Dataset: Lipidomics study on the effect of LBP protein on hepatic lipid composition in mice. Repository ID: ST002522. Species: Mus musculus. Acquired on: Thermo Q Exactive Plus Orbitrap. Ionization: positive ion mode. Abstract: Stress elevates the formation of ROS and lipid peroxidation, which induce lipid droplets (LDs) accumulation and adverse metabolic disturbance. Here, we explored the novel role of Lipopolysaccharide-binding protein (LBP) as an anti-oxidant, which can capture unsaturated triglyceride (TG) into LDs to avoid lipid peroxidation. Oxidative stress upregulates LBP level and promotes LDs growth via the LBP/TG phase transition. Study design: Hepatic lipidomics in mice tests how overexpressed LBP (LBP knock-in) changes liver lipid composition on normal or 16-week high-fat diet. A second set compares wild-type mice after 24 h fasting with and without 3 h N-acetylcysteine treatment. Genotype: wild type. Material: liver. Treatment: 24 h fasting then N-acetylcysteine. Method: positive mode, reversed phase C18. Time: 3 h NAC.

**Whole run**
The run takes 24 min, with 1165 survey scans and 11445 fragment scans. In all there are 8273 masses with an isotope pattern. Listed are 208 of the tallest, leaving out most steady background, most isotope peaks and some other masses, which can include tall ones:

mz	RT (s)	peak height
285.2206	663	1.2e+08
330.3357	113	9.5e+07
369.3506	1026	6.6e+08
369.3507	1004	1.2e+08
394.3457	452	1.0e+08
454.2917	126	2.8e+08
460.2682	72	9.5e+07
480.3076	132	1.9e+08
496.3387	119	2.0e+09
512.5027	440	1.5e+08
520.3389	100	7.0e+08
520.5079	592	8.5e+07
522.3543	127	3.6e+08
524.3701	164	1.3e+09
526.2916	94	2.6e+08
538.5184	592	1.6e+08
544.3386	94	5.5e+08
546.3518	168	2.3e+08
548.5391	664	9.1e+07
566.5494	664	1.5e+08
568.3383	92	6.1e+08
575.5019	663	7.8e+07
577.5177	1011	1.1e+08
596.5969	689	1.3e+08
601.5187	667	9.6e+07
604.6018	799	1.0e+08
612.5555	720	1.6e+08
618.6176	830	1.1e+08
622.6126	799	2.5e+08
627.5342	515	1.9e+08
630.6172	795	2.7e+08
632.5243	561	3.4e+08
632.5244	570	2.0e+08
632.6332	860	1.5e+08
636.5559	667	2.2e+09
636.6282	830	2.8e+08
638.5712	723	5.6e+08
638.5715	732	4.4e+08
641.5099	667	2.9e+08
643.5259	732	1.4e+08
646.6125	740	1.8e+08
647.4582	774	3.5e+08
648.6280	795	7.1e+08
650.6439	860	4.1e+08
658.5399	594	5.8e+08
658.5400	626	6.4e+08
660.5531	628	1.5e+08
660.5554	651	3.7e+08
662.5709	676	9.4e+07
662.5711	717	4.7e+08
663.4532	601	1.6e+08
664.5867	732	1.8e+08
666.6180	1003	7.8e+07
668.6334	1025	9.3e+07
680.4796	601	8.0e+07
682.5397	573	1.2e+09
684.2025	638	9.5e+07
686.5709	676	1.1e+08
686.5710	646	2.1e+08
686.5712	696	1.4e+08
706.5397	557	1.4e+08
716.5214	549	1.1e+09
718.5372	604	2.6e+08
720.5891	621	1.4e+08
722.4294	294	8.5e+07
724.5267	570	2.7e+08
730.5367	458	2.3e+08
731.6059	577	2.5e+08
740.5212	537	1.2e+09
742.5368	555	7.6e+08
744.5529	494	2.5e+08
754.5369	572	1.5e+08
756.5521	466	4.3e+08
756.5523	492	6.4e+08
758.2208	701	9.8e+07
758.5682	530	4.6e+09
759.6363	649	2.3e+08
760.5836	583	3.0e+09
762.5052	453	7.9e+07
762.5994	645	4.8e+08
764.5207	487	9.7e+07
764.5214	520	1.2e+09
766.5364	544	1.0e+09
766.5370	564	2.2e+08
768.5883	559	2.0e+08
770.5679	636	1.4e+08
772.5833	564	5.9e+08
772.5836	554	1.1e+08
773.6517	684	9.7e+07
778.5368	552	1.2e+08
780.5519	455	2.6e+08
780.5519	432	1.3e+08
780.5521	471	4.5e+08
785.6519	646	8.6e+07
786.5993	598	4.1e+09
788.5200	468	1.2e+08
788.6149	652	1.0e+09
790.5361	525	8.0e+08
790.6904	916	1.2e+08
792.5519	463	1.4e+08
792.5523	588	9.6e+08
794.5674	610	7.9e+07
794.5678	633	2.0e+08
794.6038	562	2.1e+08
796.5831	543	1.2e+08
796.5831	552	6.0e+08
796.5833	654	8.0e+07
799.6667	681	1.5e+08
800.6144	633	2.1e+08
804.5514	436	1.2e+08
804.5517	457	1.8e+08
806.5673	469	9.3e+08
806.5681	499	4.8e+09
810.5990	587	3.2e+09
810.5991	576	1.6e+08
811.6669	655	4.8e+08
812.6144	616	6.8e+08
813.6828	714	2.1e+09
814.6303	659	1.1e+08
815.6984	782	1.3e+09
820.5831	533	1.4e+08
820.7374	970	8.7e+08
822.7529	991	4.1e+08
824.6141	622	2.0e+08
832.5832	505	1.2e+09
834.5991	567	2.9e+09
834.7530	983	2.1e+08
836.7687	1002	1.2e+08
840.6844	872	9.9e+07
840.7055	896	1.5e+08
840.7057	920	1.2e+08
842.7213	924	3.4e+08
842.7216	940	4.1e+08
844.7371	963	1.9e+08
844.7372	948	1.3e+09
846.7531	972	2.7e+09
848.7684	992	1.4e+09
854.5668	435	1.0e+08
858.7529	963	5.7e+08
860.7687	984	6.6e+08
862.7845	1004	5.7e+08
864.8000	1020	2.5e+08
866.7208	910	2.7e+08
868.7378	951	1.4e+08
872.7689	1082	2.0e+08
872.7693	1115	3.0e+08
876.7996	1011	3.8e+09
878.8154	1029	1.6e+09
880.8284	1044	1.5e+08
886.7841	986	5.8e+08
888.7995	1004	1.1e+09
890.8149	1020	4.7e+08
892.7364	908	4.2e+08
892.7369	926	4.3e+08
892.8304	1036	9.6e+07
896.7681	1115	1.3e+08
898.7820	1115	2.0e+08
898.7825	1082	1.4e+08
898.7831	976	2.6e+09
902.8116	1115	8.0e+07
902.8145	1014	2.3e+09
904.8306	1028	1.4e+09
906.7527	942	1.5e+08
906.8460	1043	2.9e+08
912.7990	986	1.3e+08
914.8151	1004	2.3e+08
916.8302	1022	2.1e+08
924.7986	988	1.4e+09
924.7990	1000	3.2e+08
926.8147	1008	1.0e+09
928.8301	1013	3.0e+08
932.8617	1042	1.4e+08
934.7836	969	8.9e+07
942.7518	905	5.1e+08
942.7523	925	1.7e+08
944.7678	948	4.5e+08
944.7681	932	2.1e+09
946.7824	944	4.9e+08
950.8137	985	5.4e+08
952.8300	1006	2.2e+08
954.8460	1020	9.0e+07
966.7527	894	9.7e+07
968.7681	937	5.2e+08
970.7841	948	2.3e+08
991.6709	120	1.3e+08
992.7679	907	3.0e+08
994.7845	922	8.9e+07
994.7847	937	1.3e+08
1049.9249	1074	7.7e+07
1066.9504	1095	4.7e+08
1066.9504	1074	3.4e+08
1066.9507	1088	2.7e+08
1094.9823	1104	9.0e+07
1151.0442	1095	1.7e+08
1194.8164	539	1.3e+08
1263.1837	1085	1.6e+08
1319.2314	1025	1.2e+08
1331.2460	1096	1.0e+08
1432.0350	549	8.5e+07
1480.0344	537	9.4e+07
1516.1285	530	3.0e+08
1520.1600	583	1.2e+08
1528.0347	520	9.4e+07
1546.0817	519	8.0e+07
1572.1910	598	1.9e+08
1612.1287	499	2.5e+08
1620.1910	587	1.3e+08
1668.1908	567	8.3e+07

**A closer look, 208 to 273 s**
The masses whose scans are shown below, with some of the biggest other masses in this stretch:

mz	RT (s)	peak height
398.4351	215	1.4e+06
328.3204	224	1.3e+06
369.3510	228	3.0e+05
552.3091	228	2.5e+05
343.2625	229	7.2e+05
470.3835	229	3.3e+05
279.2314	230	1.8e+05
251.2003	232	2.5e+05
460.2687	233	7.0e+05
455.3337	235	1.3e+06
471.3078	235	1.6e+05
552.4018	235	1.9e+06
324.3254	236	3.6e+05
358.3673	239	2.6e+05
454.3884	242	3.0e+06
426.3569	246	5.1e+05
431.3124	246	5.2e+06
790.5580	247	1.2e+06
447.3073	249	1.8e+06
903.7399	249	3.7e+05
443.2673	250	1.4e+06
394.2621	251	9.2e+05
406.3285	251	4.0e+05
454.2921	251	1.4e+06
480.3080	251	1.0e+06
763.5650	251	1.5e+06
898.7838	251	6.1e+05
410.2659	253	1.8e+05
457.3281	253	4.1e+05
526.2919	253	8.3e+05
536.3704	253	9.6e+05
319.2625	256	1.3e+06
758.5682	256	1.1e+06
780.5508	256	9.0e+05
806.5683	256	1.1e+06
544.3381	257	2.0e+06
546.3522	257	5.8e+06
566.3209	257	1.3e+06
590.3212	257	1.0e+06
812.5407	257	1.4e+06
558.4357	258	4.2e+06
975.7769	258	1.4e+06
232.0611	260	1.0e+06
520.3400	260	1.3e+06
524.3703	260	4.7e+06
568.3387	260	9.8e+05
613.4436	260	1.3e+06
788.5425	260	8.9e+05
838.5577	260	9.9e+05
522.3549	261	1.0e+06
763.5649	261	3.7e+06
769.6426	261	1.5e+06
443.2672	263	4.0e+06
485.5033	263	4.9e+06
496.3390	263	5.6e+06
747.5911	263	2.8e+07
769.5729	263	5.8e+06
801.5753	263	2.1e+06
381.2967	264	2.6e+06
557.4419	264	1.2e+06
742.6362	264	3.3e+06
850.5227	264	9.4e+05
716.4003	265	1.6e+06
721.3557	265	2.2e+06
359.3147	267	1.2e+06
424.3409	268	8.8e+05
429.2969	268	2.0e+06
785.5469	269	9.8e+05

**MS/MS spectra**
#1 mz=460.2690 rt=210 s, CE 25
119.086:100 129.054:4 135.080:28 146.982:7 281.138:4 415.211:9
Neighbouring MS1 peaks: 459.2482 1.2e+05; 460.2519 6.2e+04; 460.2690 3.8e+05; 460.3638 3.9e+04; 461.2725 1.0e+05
Ranked ion formulas (unconfirmed): C26H38NO6+ 0.78. If C26H38NO6+: peaks explained: 415.211 C24H31O6+, 281.138 C15H21O5+, 135.080 C9H11O+, 129.054 C6H9O3+, 119.086 C9H11+.

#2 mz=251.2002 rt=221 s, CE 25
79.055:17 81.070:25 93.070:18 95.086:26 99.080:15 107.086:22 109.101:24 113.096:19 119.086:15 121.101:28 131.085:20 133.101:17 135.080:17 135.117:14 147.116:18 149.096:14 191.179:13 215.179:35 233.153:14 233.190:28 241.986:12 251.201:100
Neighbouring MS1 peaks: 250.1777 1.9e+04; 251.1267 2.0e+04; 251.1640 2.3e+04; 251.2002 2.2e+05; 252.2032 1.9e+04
Composition C16H27O2+; not identified further. Estimated probability 1.00.
Assigned peaks: m/z 251.201 C16H27O2+ (precursor); m/z 233.190 C16H25O+ loss of H2O; m/z 149.096 C10H13O+; m/z 147.116 C11H15+; m/z 135.117 C10H15+; m/z 135.080 C9H11O+; m/z 133.101 C10H13+; m/z 131.085 C10H11+; m/z 121.101 C9H13+; m/z 119.086 C9H11+; m/z 113.096 C7H13O+; m/z 109.101 C8H13+; m/z 107.086 C8H11+; m/z 99.080 C6H11O+; m/z 95.086 C7H11+; m/z 93.070 C7H9+; m/z 81.070 C6H9+; m/z 79.055 C6H7+

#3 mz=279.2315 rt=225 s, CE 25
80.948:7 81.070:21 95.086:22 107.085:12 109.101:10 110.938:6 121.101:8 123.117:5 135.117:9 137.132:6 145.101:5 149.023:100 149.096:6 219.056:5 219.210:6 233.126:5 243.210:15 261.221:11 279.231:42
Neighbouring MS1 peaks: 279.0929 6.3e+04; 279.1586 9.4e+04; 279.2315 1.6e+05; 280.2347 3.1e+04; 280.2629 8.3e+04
Composition C18H31O2+; not identified further. The spectrum may be mixed.

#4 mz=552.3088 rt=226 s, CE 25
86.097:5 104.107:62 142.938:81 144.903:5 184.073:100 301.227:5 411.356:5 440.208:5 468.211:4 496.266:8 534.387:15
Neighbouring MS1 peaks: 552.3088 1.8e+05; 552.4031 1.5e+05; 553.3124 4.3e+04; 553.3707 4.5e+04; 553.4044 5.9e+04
Low-mass fragments fit 104.107 C5H14NO+, 86.097 C5H12N+. Possible markers: 104.107 (choline).

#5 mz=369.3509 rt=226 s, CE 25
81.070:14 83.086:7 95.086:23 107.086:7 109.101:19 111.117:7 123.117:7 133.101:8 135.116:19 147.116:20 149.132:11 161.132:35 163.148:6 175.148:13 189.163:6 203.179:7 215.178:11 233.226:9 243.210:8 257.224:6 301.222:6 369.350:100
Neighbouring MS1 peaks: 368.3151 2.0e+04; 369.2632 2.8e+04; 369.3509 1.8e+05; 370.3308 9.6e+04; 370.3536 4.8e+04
Tentatively 5-beta-cholestan-3-beta,6-beta-diol, CC(C)CCCC(C)C1CCC2C3CC(O)C4CC(O)CCC4(C)C3CCC12C or a related isomer (C27H48O2, [M+H-2H2O]+). Estimated probability 0.66. Likely class: Steroids and steroid derivatives.
Assigned peaks: m/z 369.350 C27H45+ (precursor); m/z 243.210 C18H27+; m/z 203.179 C15H23+; m/z 175.148 C13H19+; m/z 163.148 C12H19+; m/z 161.132 C12H17+; m/z 149.132 C11H17+; m/z 135.116 C10H15+; m/z 133.101 C10H13+; m/z 123.117 C9H15+; m/z 111.117 C8H15+; m/z 109.101 C8H13+; m/z 107.086 C8H11+; m/z 95.086 C7H11+; m/z 83.086 C6H11+; m/z 81.070 C6H9+

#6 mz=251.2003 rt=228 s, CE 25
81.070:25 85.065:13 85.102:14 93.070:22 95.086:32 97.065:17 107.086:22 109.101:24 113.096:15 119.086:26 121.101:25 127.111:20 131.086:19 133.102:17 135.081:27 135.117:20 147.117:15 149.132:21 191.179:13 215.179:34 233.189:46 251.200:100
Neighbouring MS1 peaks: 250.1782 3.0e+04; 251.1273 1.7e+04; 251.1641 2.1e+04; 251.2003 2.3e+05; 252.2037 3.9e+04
Composition C16H27O2+; not identified further. Estimated probability 1.00.
Assigned peaks: m/z 251.200 C16H27O2+ (precursor); m/z 215.179 C16H23+ loss of 2 H2O; m/z 191.179 C14H23+ loss of C2H4O2; m/z 149.132 C11H17+; m/z 147.117 C11H15+; m/z 135.117 C10H15+; m/z 135.081 C9H11O+; m/z 133.102 C10H13+; m/z 131.086 C10H11+; m/z 127.111 C8H15O+; m/z 121.101 C9H13+; m/z 119.086 C9H11+; m/z 113.096 C7H13O+; m/z 109.101 C8H13+; m/z 107.086 C8H11+; m/z 97.065 C6H9O+; m/z 95.086 C7H11+; m/z 93.070 C7H9+; m/z 85.102 C6H13+; m/z 85.065 C5H9O+; m/z 81.070 C6H9+

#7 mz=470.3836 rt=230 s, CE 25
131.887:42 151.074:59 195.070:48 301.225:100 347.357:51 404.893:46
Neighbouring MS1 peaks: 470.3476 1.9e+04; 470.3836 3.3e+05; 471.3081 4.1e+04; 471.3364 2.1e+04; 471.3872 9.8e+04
Best ion formula, uncertain: C27H52NO5+. This ion alone may not settle the call.

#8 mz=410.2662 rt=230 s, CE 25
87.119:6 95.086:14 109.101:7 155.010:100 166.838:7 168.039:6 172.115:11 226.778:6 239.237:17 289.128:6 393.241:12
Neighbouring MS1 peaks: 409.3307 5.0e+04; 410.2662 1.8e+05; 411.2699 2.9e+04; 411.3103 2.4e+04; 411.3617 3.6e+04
Neutral losses: NH3 to 393.241. Ranked ion formulas (unconfirmed): C19H41NO6P+ 0.75. If C19H41NO6P+: peaks explained: 393.241 C19H38O6P+, 239.237 C16H31O+, 155.010 C3H8O5P+, 109.101 C8H13+, 95.086 C7H11+.

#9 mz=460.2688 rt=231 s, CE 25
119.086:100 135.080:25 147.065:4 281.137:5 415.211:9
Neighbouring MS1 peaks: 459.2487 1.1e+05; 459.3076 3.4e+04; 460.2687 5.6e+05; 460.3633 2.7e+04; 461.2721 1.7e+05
Ranked ion formulas (unconfirmed): C26H38NO6+ 0.88. If C26H38NO6+: fragment formulas: 415.211 C24H31O6+, 147.065 C6H11O4+, 135.080 C9H11O+, 119.086 C9H11+.

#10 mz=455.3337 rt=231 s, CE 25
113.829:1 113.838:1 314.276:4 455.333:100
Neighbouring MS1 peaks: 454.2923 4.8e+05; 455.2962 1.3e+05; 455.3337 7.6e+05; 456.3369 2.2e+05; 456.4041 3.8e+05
Best ion formula, uncertain: C24H48NaO6+. This ion alone may not settle the call.

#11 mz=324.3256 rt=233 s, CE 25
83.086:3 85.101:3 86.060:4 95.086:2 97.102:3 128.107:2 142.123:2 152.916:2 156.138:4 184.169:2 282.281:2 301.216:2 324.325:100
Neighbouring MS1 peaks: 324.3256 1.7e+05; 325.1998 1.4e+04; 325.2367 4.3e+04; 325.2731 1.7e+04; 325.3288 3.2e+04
Best ion formula, uncertain: C21H42NO+. Estimated probability 0.86.
Structure candidates for C21H41NO [M+H]+, most likely first: N-propyloctadec-9-enamide, CCCCCCCCC=CCCCCCCCC(=O)NCCC 0.13; N-[(Z)-octadec-9-enyl]propanamide, CCCCCCCCC=CCCCCCCCCNC(=O)CC 0.03; none of these 0.84
Assigned peaks: m/z 324.325 C21H42NO+ (precursor); m/z 282.281 C18H36NO+ loss of C3H6; m/z 156.138 C9H18NO+; m/z 142.123 C8H16NO+; m/z 128.107 C7H14NO+; m/z 97.102 C7H13+; m/z 95.086 C7H11+; m/z 86.060 C4H8NO+; m/z 85.101 C6H13+; m/z 83.086 C6H11+

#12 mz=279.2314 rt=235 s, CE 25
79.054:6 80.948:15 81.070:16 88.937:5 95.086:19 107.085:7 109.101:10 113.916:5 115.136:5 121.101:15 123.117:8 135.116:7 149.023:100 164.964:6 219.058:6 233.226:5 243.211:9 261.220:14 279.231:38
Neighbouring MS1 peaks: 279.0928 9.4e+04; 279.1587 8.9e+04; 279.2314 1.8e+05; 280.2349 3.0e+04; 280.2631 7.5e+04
Composition C18H31O2+; not identified further. The spectrum may be mixed.

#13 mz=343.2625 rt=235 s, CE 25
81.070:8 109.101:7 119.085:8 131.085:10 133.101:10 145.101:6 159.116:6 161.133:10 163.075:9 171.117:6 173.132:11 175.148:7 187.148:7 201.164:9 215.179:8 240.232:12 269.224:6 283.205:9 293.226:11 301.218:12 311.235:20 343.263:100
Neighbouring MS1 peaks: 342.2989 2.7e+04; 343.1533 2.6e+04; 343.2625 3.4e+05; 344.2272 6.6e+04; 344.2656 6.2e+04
Composition C23H35O2+; not identified further. Estimated probability 0.96.
Assigned peaks: m/z 343.263 C23H35O2+ (precursor); m/z 301.218 C20H29O2+ loss of C3H6; m/z 293.226 C22H29+; m/z 201.164 C15H21+; m/z 187.148 C14H19+; m/z 175.148 C13H19+; m/z 173.132 C13H17+; m/z 171.117 C13H15+; m/z 163.075 C10H11O2+; m/z 161.133 C12H17+; m/z 145.101 C11H13+; m/z 133.101 C10H13+; m/z 131.085 C10H11+; m/z 119.085 C9H11+; m/z 109.101 C8H13+; m/z 81.070 C6H9+

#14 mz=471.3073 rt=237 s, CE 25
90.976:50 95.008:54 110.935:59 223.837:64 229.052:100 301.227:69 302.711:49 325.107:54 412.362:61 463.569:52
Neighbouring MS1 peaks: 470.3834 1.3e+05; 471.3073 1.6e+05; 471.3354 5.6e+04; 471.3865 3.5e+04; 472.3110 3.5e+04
Best ion formula, uncertain: C24H48KO6+. This ion alone may not settle the call.

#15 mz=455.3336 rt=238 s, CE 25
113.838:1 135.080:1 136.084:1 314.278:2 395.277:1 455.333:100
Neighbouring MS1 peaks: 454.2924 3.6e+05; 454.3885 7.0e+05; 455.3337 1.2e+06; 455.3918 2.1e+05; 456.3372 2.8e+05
Best ion formula, uncertain: C24H48NaO6+. This ion alone may not settle the call.

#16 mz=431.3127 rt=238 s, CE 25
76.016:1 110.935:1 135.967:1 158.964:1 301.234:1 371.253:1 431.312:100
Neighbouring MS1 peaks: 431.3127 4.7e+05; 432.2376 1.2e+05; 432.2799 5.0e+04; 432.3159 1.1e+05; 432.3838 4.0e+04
Best ion formula, uncertain: C25H44NaO4+. This ion alone may not settle the call.

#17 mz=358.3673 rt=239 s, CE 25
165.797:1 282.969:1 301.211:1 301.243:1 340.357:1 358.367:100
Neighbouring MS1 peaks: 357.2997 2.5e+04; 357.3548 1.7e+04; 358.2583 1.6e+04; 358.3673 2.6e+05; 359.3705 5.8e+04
Composition C22H48NO2+; not identified further.

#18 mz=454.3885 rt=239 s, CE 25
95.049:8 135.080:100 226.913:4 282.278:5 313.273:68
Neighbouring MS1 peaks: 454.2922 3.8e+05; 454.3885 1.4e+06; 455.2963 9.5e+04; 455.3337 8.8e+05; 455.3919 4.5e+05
Best ion formula, uncertain: C27H52NO4+. This spectrum alone may not be enough to confirm it. Estimated probability 0.56.
Assigned peaks: m/z 135.080 C9H11O+; m/z 95.049 C6H7O+

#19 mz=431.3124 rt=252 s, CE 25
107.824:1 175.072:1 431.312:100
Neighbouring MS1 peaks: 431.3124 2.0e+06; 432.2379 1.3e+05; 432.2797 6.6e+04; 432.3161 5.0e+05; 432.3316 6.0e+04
Composition C25H44NaO4+; not identified further. This ion alone may not settle the call.

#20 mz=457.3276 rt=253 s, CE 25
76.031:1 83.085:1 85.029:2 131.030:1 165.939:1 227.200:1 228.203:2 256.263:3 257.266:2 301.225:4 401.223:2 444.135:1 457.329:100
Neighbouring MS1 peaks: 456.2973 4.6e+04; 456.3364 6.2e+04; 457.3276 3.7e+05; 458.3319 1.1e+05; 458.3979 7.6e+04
Low-mass fragments fit 85.029 C4H5O2+, 83.085 C6H11+.

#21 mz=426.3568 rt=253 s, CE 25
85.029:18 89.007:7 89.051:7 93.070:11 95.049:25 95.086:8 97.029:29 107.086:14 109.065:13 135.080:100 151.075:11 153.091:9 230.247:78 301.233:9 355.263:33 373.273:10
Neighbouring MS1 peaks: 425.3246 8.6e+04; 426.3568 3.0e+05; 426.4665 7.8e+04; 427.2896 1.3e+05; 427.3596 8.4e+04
Best ion formula, uncertain: C25H48NO4+. Estimated probability 0.64.
Assigned peaks: m/z 230.247 C14H32NO+; m/z 153.091 C9H13O2+; m/z 151.075 C9H11O2+; m/z 135.080 C9H11O+; m/z 109.065 C7H9O+; m/z 107.086 C8H11+; m/z 97.029 C5H5O2+; m/z 95.086 C7H11+; m/z 95.049 C6H7O+; m/z 93.070 C7H9+; m/z 85.029 C4H5O2+

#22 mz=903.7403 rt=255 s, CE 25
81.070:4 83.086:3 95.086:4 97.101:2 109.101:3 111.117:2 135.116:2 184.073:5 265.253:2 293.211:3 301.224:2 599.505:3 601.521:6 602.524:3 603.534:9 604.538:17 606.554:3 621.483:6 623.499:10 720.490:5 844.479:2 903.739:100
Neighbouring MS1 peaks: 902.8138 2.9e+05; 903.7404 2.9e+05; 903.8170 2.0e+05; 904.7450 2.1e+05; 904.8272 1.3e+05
Composition C57H100NaO6+; not identified further. Estimated probability 0.93.
Assigned peaks: m/z 903.739 C57H100NaO6+ (precursor); m/z 601.521 C39H69O4+; m/z 599.505 C39H67O4+; m/z 293.211 C18H29O3+; m/z 265.253 C18H33O+; m/z 135.116 C10H15+; m/z 111.117 C8H15+; m/z 109.101 C8H13+; m/z 97.101 C7H13+; m/z 95.086 C7H11+; m/z 83.086 C6H11+; m/z 81.070 C6H9+

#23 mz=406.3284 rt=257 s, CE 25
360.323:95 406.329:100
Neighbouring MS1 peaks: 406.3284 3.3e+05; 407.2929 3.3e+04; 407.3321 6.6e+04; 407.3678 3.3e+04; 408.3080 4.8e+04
Best ion formula, uncertain: C23H45NNaO3+. Estimated probability 0.51.
Structure candidates for C23H45NO3 [M+Na]+, most likely first: Serinolamide A, CCCCCCCCCCCCCC=CCCC(=O)N(C)C(CO)COC 0.22; none of these 0.78
Assigned peaks: m/z 406.329 C23H45NNaO3+ (precursor); m/z 360.323 C22H43NNaO+ loss of CH2O2

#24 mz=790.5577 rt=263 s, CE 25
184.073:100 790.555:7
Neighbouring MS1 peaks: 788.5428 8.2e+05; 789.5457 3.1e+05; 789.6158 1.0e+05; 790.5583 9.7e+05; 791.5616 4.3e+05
C42H81NO10P+; most likely C42H80NO10P as [M+H]+. No structure assigned. Estimated probability 0.94. Likely class: Glycerophospholipids.
Assigned peaks: m/z 790.555 C42H81NO10P+ (precursor); m/z 184.073 C5H15NO4P+

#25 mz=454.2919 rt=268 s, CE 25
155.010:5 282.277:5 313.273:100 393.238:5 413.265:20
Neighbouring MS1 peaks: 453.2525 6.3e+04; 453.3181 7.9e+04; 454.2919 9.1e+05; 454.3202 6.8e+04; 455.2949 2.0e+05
LPE 16:0, C21H44NO7P, [M+H]+; lysophosphatidylethanolamine by its class-specific fragments. The spectrum gives chain length, not branching or attachment site.
Assigned peaks: m/z 413.265 C19H42O7P+ loss of C2H3N; m/z 313.273 C19H37O3+; m/z 155.010 C3H8O5P+

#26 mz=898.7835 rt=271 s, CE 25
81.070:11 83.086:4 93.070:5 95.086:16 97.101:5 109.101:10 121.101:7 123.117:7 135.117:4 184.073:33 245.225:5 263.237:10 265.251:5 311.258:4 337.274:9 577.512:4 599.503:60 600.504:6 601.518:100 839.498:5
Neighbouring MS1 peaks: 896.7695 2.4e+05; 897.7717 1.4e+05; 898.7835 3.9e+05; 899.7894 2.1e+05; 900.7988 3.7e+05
Level 3: TG 54:5 | C57H100O6 | [M+NH4]+.
Assigned peaks: m/z 601.518 C39H69O4+; m/z 599.503 C39H67O4+; m/z 337.274 C21H37O3+; m/z 311.258 C19H35O3+; m/z 263.237 C18H31O+; m/z 135.117 C10H15+; m/z 123.117 C9H15+; m/z 121.101 C9H13+; m/z 109.101 C8H13+; m/z 97.101 C7H13+; m/z 95.086 C7H11+; m/z 93.070 C7H9+; m/z 83.086 C6H11+; m/z 81.070 C6H9+

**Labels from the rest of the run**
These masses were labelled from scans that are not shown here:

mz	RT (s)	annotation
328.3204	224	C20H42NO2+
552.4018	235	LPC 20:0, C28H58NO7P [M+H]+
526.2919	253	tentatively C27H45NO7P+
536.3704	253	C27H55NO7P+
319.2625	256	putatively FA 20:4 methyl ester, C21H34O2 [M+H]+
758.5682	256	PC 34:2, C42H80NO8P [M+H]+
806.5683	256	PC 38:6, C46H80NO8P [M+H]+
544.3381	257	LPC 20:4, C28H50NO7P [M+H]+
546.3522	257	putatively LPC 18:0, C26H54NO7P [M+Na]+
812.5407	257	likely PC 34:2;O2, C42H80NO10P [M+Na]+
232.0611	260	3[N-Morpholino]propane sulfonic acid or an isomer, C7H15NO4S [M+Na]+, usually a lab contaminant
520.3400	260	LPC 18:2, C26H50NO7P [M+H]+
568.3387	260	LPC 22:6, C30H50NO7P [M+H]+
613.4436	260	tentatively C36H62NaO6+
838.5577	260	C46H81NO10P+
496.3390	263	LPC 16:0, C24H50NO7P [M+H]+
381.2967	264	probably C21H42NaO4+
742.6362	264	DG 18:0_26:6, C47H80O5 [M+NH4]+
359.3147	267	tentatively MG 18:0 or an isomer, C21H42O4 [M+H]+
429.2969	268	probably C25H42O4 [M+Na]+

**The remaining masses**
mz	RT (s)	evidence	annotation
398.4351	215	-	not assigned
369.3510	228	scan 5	tentatively 5-beta-cholestan-3-beta,6-beta-diol or an isomer, C27H48O2 [M+H-2H2O]+
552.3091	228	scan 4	not assigned
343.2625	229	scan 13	C23H35O2+
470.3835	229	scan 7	tentatively C27H52NO5+
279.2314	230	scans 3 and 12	probably C18H31O2+ (the spectrum may be mixed)
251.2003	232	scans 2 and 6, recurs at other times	C16H27O2+ (perhaps background, or a peak's tail)
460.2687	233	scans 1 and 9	not assigned
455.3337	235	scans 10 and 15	tentatively C24H48NaO6+
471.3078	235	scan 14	tentatively C24H48KO6+
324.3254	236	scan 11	tentatively C21H42NO+
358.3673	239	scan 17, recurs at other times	probably C22H48NO2+ (perhaps background, or a peak's tail)
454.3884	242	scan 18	tentatively C27H52NO4+
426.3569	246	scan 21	tentatively C25H48NO4+
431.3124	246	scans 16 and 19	tentatively C25H44NaO4+
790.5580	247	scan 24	probably C42H80NO10P [M+H]+
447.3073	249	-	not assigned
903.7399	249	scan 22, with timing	probably [M+Na]+ of the molecule that gives 898.7838 (TG 54:5)
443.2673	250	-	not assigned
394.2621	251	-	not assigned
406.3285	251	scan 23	tentatively C23H45NNaO3+
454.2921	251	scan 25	LPE 16:0, C21H44NO7P [M+H]+
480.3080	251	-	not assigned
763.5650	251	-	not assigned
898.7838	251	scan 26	TG 54:5, C57H100O6 [M+NH4]+
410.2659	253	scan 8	not assigned
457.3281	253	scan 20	not assigned
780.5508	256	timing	probably [M+Na]+ of the molecule that gives 758.5682 (PC 34:2)
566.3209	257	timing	probably [M+Na]+ of the molecule that gives 544.3381 (LPC 20:4)
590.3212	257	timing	probably [M+Na]+ of the molecule that gives 568.3387 (LPC 22:6)
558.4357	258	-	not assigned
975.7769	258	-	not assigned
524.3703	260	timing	probably [M+H]+ of the molecule that gives 546.3522 (putatively LPC 18:0)
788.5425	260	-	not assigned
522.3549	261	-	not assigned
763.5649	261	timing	probably [M+K]+ of the molecule that gives 742.6362 (DG 18:0_26:6)
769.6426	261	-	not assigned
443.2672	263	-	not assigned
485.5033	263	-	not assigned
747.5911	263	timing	probably [M+Na]+ of the molecule that gives 742.6362 (DG 18:0_26:6)
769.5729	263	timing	probably [M+2Na-H]+ of the molecule that gives 742.6362 (DG 18:0_26:6)
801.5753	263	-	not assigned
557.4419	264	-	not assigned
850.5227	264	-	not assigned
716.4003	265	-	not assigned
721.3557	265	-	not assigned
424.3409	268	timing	probably [M+NH4]+ of the molecule that gives 429.2969 (C25H42O4)
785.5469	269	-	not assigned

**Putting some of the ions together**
- At 251 s, 2 masses probably come from one molecule, TG 54:5 (C57H100O6): 898.7838 [M+NH4]+ and 903.7399 [M+Na]+.
- At 256 s, 2 masses probably come from one molecule, PC 34:2 (C42H80NO8P): 758.5682 [M+H]+ and 780.5508 [M+Na]+.
- At 257 s, 2 masses probably come from one molecule, putatively LPC 18:0 (C26H54NO7P): 546.3522 [M+Na]+ and 524.3703 [M+H]+.
- At 257 s, 2 masses probably come from one molecule, LPC 20:4 (C28H50NO7P): 544.3381 [M+H]+ and 566.3209 [M+Na]+.
- At 260 s, 2 masses probably come from one molecule, LPC 22:6 (C30H50NO7P): 568.3387 [M+H]+ and 590.3212 [M+Na]+.
- At 264 s, 4 masses probably come from one molecule, DG 18:0_26:6 (C47H80O5): 742.6362 [M+NH4]+, 747.5911 [M+Na]+, 763.5649 [M+K]+ and 769.5729 [M+2Na-H]+.
- At 268 s, 2 masses probably come from one molecule, C25H42O4: 429.2969 [M+Na]+ and 424.3409 [M+NH4]+.